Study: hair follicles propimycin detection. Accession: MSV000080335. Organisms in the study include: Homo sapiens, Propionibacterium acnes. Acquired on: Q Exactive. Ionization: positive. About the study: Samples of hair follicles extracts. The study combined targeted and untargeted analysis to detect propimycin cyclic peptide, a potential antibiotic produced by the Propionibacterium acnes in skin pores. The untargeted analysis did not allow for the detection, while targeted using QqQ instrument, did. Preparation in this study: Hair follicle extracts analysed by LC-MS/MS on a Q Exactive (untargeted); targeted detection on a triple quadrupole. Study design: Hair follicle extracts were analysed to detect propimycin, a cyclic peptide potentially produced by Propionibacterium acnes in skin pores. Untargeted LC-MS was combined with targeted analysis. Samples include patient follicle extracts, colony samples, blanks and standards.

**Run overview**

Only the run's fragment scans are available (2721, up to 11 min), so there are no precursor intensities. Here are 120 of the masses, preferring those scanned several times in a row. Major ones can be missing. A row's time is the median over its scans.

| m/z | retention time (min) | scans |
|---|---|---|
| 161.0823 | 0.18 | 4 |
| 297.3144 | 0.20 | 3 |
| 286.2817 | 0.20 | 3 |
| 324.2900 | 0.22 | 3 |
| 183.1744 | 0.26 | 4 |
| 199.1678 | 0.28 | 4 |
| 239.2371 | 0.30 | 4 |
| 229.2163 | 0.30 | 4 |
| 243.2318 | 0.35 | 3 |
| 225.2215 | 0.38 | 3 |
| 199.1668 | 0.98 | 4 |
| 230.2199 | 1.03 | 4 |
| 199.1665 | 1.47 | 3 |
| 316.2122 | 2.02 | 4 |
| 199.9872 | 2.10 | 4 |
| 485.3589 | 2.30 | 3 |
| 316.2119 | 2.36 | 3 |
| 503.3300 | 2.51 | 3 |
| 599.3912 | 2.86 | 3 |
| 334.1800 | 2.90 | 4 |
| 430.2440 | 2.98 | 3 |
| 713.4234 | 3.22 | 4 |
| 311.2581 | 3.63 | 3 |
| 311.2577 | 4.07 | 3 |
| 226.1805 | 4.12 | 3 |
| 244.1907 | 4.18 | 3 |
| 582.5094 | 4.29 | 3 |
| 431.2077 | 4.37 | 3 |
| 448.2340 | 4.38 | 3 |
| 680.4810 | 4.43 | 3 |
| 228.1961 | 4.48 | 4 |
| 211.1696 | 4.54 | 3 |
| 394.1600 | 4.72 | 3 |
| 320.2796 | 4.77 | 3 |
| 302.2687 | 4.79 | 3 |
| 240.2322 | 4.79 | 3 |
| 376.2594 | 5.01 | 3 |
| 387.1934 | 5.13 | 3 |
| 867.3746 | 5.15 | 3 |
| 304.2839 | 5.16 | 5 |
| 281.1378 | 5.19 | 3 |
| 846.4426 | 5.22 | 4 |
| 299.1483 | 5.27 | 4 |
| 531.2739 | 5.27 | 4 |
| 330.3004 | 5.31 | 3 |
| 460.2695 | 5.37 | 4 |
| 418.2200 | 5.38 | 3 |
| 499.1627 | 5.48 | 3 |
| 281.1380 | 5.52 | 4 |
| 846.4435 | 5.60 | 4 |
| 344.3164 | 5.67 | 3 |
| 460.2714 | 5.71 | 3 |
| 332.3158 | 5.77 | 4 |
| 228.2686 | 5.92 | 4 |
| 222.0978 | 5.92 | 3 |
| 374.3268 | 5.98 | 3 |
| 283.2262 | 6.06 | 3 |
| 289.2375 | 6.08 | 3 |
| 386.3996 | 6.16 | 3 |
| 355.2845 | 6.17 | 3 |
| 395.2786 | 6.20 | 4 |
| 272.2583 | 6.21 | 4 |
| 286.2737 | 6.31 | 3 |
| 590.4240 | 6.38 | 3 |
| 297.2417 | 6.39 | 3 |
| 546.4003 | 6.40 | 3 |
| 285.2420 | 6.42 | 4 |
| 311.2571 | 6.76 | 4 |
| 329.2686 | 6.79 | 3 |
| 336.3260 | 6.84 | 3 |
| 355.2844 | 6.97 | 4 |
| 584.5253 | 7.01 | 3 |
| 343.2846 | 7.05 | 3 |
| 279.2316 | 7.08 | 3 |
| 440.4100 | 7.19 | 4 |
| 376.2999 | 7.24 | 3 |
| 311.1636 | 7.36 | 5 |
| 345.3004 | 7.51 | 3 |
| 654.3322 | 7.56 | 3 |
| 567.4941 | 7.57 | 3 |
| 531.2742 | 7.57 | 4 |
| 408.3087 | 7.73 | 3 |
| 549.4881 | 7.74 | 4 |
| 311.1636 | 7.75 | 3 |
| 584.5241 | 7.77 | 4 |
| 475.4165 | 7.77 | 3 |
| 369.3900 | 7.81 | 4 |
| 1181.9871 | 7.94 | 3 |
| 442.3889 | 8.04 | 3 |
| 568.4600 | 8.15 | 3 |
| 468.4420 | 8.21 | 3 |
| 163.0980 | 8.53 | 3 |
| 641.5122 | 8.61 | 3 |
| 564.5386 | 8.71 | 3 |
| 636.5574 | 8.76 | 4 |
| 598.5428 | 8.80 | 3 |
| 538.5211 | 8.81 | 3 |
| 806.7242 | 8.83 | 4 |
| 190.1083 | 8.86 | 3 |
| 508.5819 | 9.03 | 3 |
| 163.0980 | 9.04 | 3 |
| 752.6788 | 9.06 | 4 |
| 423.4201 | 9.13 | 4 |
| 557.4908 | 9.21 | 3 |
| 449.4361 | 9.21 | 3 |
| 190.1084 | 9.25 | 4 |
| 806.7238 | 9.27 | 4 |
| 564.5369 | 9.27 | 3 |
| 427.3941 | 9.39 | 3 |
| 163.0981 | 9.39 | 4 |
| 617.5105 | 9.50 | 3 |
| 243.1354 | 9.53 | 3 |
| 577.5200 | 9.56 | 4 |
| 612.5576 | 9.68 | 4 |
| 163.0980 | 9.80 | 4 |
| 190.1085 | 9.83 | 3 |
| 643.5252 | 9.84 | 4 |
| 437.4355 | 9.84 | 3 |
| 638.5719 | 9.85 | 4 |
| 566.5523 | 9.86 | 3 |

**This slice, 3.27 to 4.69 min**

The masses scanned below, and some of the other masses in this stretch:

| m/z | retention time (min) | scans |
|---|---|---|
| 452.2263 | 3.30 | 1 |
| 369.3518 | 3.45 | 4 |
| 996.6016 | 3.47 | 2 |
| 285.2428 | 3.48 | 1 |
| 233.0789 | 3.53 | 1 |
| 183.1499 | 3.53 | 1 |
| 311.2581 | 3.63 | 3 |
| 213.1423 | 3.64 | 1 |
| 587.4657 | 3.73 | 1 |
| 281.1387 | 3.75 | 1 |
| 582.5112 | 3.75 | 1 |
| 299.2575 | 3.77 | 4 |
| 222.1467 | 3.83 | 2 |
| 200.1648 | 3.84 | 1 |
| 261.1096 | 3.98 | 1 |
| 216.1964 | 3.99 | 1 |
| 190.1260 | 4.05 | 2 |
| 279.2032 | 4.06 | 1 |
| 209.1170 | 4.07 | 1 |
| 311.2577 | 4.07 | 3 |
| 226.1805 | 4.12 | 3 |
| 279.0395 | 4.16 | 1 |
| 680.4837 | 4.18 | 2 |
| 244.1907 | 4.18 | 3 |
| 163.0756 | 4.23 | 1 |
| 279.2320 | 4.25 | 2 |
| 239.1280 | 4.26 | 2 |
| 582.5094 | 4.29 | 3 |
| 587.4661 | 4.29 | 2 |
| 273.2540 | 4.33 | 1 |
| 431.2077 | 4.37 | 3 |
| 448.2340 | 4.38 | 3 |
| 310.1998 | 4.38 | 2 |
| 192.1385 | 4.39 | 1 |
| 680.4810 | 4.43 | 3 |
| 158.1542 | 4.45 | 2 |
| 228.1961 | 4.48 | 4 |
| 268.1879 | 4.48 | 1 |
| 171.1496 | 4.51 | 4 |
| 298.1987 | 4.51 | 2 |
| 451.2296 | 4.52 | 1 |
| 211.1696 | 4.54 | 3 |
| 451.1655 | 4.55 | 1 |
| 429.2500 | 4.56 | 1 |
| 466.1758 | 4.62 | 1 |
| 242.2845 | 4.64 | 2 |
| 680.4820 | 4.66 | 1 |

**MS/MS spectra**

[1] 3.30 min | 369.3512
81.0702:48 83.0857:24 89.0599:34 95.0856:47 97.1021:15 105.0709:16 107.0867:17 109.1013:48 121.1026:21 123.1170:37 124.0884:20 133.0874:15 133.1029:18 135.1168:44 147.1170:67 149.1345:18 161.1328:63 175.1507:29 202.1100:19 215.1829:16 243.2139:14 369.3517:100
Tentatively 5-beta-cholestan-3-beta,6-beta-diol, CC(C)CCCC(C)C1CCC2C3CC(O)C4CC(O)CCC4(C)C3CCC12C or a related isomer (C27H48O2, [M+H-2H2O]+). Confidence 0.66.
Peak formulas, by exact mass:
81.0702 C6H9+
83.0857 C6H11+
95.0856 C7H11+
97.1021 C7H13+
105.0709 C8H9+
109.1013 C8H13+
147.1170 C11H15+
161.1328 C12H17+
369.3517 C27H45+ (precursor)

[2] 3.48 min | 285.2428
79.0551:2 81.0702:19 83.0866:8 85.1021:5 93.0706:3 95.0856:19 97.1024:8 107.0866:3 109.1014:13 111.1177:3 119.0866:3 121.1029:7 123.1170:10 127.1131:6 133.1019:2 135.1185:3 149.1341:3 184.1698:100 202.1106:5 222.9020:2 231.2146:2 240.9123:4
Composition C17H33O3+; not identified further. Some main peaks are unassigned, so the spectrum may be mixed.

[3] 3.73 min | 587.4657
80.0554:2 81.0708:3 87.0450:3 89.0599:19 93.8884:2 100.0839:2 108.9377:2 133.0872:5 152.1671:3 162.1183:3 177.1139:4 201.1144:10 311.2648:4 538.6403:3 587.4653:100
Composition C35H64NaO5+; not identified further. Another ion of the same compound would help confirm this.

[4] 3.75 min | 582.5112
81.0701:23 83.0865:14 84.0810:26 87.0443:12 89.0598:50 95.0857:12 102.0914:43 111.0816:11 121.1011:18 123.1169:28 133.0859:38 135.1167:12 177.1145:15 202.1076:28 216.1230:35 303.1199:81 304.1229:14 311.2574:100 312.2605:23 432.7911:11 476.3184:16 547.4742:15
Composition C35H68NO5+; not identified further. Confidence 0.99.
Peak formulas, by exact mass:
81.0701 C6H9+
83.0865 C6H11+
87.0443 C4H7O2+
95.0857 C7H11+
202.1076 C9H16NO4+
216.1230 C10H18NO4+
311.2574 C19H35O3+
547.4742 C35H63O4+

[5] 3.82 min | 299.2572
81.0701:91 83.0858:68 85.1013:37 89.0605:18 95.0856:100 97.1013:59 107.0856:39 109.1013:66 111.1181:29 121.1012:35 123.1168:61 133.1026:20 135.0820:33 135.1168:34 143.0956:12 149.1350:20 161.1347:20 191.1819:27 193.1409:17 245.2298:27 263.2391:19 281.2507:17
Tentative composition C18H35O3+. Confidence 0.78.
Peak formulas, by exact mass:
81.0701 C6H9+
83.0858 C6H11+
85.1013 C6H13+
95.0856 C7H11+
97.1013 C7H13+
107.0856 C8H11+
109.1013 C8H13+

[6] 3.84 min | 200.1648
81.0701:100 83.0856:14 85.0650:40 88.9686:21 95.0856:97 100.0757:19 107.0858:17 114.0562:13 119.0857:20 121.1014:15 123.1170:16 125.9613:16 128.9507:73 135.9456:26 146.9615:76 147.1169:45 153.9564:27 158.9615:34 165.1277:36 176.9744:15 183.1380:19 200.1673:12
Composition C11H22NO2+; not identified further. Confidence 0.96.
Peak formulas, by exact mass:
81.0701 C6H9+
83.0856 C6H11+
85.0650 C5H9O+
95.0856 C7H11+
100.0757 C5H10NO+
107.0858 C8H11+
119.0857 C9H11+
147.1169 C11H15+
165.1277 C11H17O+
183.1380 C11H19O2+

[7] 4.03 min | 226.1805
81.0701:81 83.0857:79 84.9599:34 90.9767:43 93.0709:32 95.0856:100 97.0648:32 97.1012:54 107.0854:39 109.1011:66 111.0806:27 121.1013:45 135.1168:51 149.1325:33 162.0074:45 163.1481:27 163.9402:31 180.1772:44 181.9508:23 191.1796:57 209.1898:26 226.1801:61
Tentative composition C13H24NO2+. Confidence 0.70.
Peak formulas, by exact mass:
81.0701 C6H9+
83.0857 C6H11+
93.0709 C7H9+
95.0856 C7H11+
97.0648 C6H9O+
97.1012 C7H13+
107.0854 C8H11+
109.1011 C8H13+
111.0806 C7H11O+
163.1481 C12H19+
226.1801 C13H24NO2+ (precursor)

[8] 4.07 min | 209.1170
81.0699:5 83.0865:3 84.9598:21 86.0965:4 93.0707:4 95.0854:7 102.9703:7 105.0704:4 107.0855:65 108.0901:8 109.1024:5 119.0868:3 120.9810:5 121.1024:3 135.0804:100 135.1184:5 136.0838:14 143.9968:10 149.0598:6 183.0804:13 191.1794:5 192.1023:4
Composition C12H17O3+; not identified further. Confidence 0.99.
Peak formulas, by exact mass:
81.0699 C6H9+
95.0854 C7H11+
105.0704 C8H9+
107.0855 C8H11+
135.0804 C9H11O+
149.0598 C9H9O2+

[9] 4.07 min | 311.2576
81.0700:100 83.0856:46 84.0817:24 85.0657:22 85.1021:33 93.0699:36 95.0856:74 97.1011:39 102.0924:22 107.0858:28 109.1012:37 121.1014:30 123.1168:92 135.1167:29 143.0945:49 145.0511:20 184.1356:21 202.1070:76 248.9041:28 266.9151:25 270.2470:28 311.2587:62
Fragments with one fitting formula: 109.1012 C8H13+, 107.0858 C8H11+, 97.1011 C7H13+, 95.0856 C7H11+, 93.0699 C7H9+, 85.1021 C6H13+, 85.0657 C5H9O+, 84.0817 C5H10N+, 83.0856 C6H11+, 81.0700 C6H9+. Often a marker: 84.0817 (lysine or pipecolate immonium); isomers are possible.

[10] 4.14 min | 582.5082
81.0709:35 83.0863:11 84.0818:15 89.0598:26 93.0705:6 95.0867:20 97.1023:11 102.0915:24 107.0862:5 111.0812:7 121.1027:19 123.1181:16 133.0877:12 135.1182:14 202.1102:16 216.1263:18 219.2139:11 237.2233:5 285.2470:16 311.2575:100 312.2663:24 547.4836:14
Fragments with one fitting formula: 111.0812 C7H11O+, 102.0915 C5H12NO+, 93.0705 C7H9+, 89.0598 C4H9O2+, 83.0863 C6H11+. Often a marker: 89.0598 (polyethylene glycol unit); isomers are possible.

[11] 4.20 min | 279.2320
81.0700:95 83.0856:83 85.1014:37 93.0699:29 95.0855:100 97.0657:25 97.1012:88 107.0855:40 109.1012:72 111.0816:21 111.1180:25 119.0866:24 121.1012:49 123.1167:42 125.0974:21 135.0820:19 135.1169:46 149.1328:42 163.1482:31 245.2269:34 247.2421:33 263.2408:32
Composition C18H31O2+; not identified further. May be an in-source fragment. Confidence 1.00.
Peak formulas, by exact mass:
81.0700 C6H9+
83.0856 C6H11+
85.1014 C6H13+
93.0699 C7H9+
95.0855 C7H11+
97.0657 C6H9O+
97.1012 C7H13+
107.0855 C8H11+
109.1012 C8H13+
163.1482 C12H19+

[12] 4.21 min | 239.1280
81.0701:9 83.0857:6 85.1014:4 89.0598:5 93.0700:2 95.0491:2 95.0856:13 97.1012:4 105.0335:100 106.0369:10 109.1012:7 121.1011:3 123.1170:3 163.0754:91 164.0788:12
Likely formula C13H18O4 ([M+H]+, ion C13H19O4+). Confidence 0.94.
Peak formulas, by exact mass:
81.0701 C6H9+
83.0857 C6H11+
85.1014 C6H13+
89.0598 C4H9O2+
95.0856 C7H11+
97.1012 C7H13+
105.0335 C7H5O+
109.1012 C8H13+
163.0754 C10H11O2+
Structure candidates for C13H18O4 [M+H]+, most likely first:
2-[2-(2-methoxyethoxy)ethoxy]-1-phenylethanone, COCCOCCOCC(=O)c1ccccc1 (0.14)
1-(2-hydroxypropoxy)propan-2-yl benzoate, CC(O)COCC(C)OC(=O)c1ccccc1 (0.09)
something else (0.77)

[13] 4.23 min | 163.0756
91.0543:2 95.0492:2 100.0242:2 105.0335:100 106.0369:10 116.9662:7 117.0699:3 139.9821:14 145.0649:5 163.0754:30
Composition C10H11O2+; not identified further. May be an in-source fragment. Confidence 1.00.
Peak formulas, by exact mass:
105.0335 C7H5O+
145.0649 C10H9O+
163.0754 C10H11O2+ (precursor)

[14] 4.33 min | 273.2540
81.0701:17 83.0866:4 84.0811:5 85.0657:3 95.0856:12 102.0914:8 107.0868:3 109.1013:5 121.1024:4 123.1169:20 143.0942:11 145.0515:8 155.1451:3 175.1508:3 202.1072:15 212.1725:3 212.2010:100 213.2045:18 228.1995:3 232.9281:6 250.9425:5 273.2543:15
Ranked ion formulas (unconfirmed): C15H33N2O2+, score 0.31. Fragments with one fitting formula: 109.1013 C8H13+, 95.0856 C7H11+, 84.0811 C5H10N+, 81.0701 C6H9+.

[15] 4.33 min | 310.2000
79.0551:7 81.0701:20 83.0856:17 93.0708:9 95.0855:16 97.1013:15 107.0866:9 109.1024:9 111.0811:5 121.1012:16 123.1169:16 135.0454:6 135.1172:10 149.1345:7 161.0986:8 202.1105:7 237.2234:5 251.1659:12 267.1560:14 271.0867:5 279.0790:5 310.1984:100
Likely formula C15H29NO4 ([M+Na]+, ion C15H29NNaO4+). Another ion of the same compound would help confirm this. Confidence 0.79.
Peak formulas, by exact mass:
79.0551 C6H7+
81.0701 C6H9+
83.0856 C6H11+
93.0708 C7H9+
95.0855 C7H11+
97.1013 C7H13+
111.0811 C7H11O+
267.1560 C13H24NaO4+
310.1984 C15H29NNaO4+ (precursor)

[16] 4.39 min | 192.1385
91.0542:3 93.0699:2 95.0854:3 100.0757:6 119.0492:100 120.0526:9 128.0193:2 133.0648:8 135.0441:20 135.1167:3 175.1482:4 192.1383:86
Composition C12H18NO+; not identified further. Confidence 1.00.
Peak formulas, by exact mass:
100.0757 C5H10NO+
119.0492 C8H7O+
133.0648 C9H9O+
192.1383 C12H18NO+ (precursor)

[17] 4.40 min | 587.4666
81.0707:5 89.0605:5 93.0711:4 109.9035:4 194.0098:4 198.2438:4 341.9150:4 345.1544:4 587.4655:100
Tentative composition C35H64NaO5+. Another ion of the same compound would help confirm this.

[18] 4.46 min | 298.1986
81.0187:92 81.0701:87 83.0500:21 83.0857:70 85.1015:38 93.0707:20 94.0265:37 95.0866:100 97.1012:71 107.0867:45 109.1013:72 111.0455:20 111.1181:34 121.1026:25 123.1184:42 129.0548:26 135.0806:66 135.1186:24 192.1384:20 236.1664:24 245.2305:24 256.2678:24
Tentative composition C14H29NNaO4+. Another ion of the same compound would help confirm this. Confidence 0.69.
Peak formulas, by exact mass:
81.0701 C6H9+
83.0500 C5H7O+
83.0857 C6H11+
85.1015 C6H13+
93.0707 C7H9+
94.0265 C3H5NNaO+
97.1012 C7H13+
109.1013 C8H13+
129.0548 C6H9O3+
135.0806 C9H11O+
192.1384 C12H18NO+

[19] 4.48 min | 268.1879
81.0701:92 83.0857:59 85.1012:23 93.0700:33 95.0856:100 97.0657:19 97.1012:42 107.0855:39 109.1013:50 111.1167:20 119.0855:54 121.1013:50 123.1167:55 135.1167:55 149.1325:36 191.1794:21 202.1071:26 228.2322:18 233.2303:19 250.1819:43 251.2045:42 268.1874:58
Fragments with one fitting formula: 111.1167 C8H15+, 97.1012 C7H13+, 85.1012 C6H13+, 83.0857 C6H11+.

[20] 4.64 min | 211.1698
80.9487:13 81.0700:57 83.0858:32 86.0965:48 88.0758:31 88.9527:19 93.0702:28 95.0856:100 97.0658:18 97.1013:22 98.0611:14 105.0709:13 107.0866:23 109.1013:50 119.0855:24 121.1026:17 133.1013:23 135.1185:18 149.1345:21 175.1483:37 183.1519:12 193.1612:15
Precursor loses 2 H2O to 175.1483. Fragments with one fitting formula: 109.1013 C8H13+, 97.1013 C7H13+, 95.0856 C7H11+, 93.0702 C7H9+, 83.0858 C6H11+, 81.0700 C6H9+.

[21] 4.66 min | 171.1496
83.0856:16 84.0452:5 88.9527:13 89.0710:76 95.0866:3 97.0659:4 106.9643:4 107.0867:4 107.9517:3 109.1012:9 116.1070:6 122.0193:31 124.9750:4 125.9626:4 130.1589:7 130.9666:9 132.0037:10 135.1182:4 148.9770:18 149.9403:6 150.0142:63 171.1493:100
Tentative composition C9H19N2O+. This spectrum alone may not be enough to confirm it.

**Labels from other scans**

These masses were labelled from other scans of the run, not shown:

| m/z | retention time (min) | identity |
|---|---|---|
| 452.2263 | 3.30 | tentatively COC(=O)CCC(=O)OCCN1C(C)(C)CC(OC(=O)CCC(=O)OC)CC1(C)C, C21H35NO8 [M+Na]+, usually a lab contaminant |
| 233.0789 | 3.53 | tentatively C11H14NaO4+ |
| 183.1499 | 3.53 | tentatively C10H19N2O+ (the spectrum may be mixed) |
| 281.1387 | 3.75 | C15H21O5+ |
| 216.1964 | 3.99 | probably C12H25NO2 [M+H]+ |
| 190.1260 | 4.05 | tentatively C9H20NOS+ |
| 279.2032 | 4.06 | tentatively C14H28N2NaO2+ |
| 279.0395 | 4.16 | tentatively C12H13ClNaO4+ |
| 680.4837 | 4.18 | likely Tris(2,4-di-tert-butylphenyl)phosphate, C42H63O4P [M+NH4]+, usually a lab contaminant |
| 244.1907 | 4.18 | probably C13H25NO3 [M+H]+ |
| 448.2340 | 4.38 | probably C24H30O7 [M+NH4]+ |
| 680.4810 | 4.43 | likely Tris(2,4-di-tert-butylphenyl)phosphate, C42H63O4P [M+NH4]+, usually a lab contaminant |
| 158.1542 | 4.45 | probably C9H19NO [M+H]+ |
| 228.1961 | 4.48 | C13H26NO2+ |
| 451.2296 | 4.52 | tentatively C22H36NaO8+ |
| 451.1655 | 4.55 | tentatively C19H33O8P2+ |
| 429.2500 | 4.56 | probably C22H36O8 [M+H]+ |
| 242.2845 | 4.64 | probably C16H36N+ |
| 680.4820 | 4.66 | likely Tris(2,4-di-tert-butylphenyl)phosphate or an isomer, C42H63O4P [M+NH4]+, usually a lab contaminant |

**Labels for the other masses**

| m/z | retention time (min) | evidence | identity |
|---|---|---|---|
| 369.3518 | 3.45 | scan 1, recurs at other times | tentatively 5-beta-cholestan-3-beta,6-beta-diol or an isomer, C27H48O2 [M+H-2H2O]+ (perhaps background, or a peak's tail) |
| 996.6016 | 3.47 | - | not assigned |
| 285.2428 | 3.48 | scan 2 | probably C17H33O3+ (the spectrum may be mixed) |
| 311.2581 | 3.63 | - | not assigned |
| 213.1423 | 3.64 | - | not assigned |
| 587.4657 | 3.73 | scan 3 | probably C35H64NaO5+ |
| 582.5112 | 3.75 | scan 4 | C35H68NO5+ |
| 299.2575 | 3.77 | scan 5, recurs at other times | tentatively C18H35O3+ (perhaps background, or a peak's tail) |
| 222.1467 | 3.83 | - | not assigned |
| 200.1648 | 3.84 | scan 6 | C11H22NO2+ |
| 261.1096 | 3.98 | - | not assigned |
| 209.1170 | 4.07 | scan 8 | C12H17O3+ |
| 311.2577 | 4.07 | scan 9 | not assigned |
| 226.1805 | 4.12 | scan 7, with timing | probably [M+H-H2O]+ of the molecule that gives 244.1907 (C13H25NO3) |
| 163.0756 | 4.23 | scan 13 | C10H11O2+ |
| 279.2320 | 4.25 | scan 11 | C18H31O2+ |
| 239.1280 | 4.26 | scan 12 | probably C13H18O4 [M+H]+ |
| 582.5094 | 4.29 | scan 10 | not assigned |
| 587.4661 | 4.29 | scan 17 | tentatively C35H64NaO5+ |
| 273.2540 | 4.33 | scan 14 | not assigned |
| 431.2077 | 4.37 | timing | probably [M+H]+ of the molecule that gives 448.2340 (C24H30O7) |
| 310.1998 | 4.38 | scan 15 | probably C15H29NO4 [M+Na]+ |
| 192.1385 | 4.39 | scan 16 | C12H18NO+ |
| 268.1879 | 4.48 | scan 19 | not assigned |
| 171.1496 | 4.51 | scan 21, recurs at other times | tentatively C9H19N2O+ (perhaps background, or a peak's tail) |
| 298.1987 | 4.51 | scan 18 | tentatively C14H29NNaO4+ |
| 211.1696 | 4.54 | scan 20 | not assigned |
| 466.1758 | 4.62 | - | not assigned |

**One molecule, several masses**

- At 4.18 min, 2 masses probably come from one molecule, C13H25NO3: 244.1907 [M+H]+ and 226.1805 [M+H-H2O]+.
- At 4.38 min, 2 masses probably come from one molecule, C24H30O7: 448.2340 [M+NH4]+ and 431.2077 [M+H]+.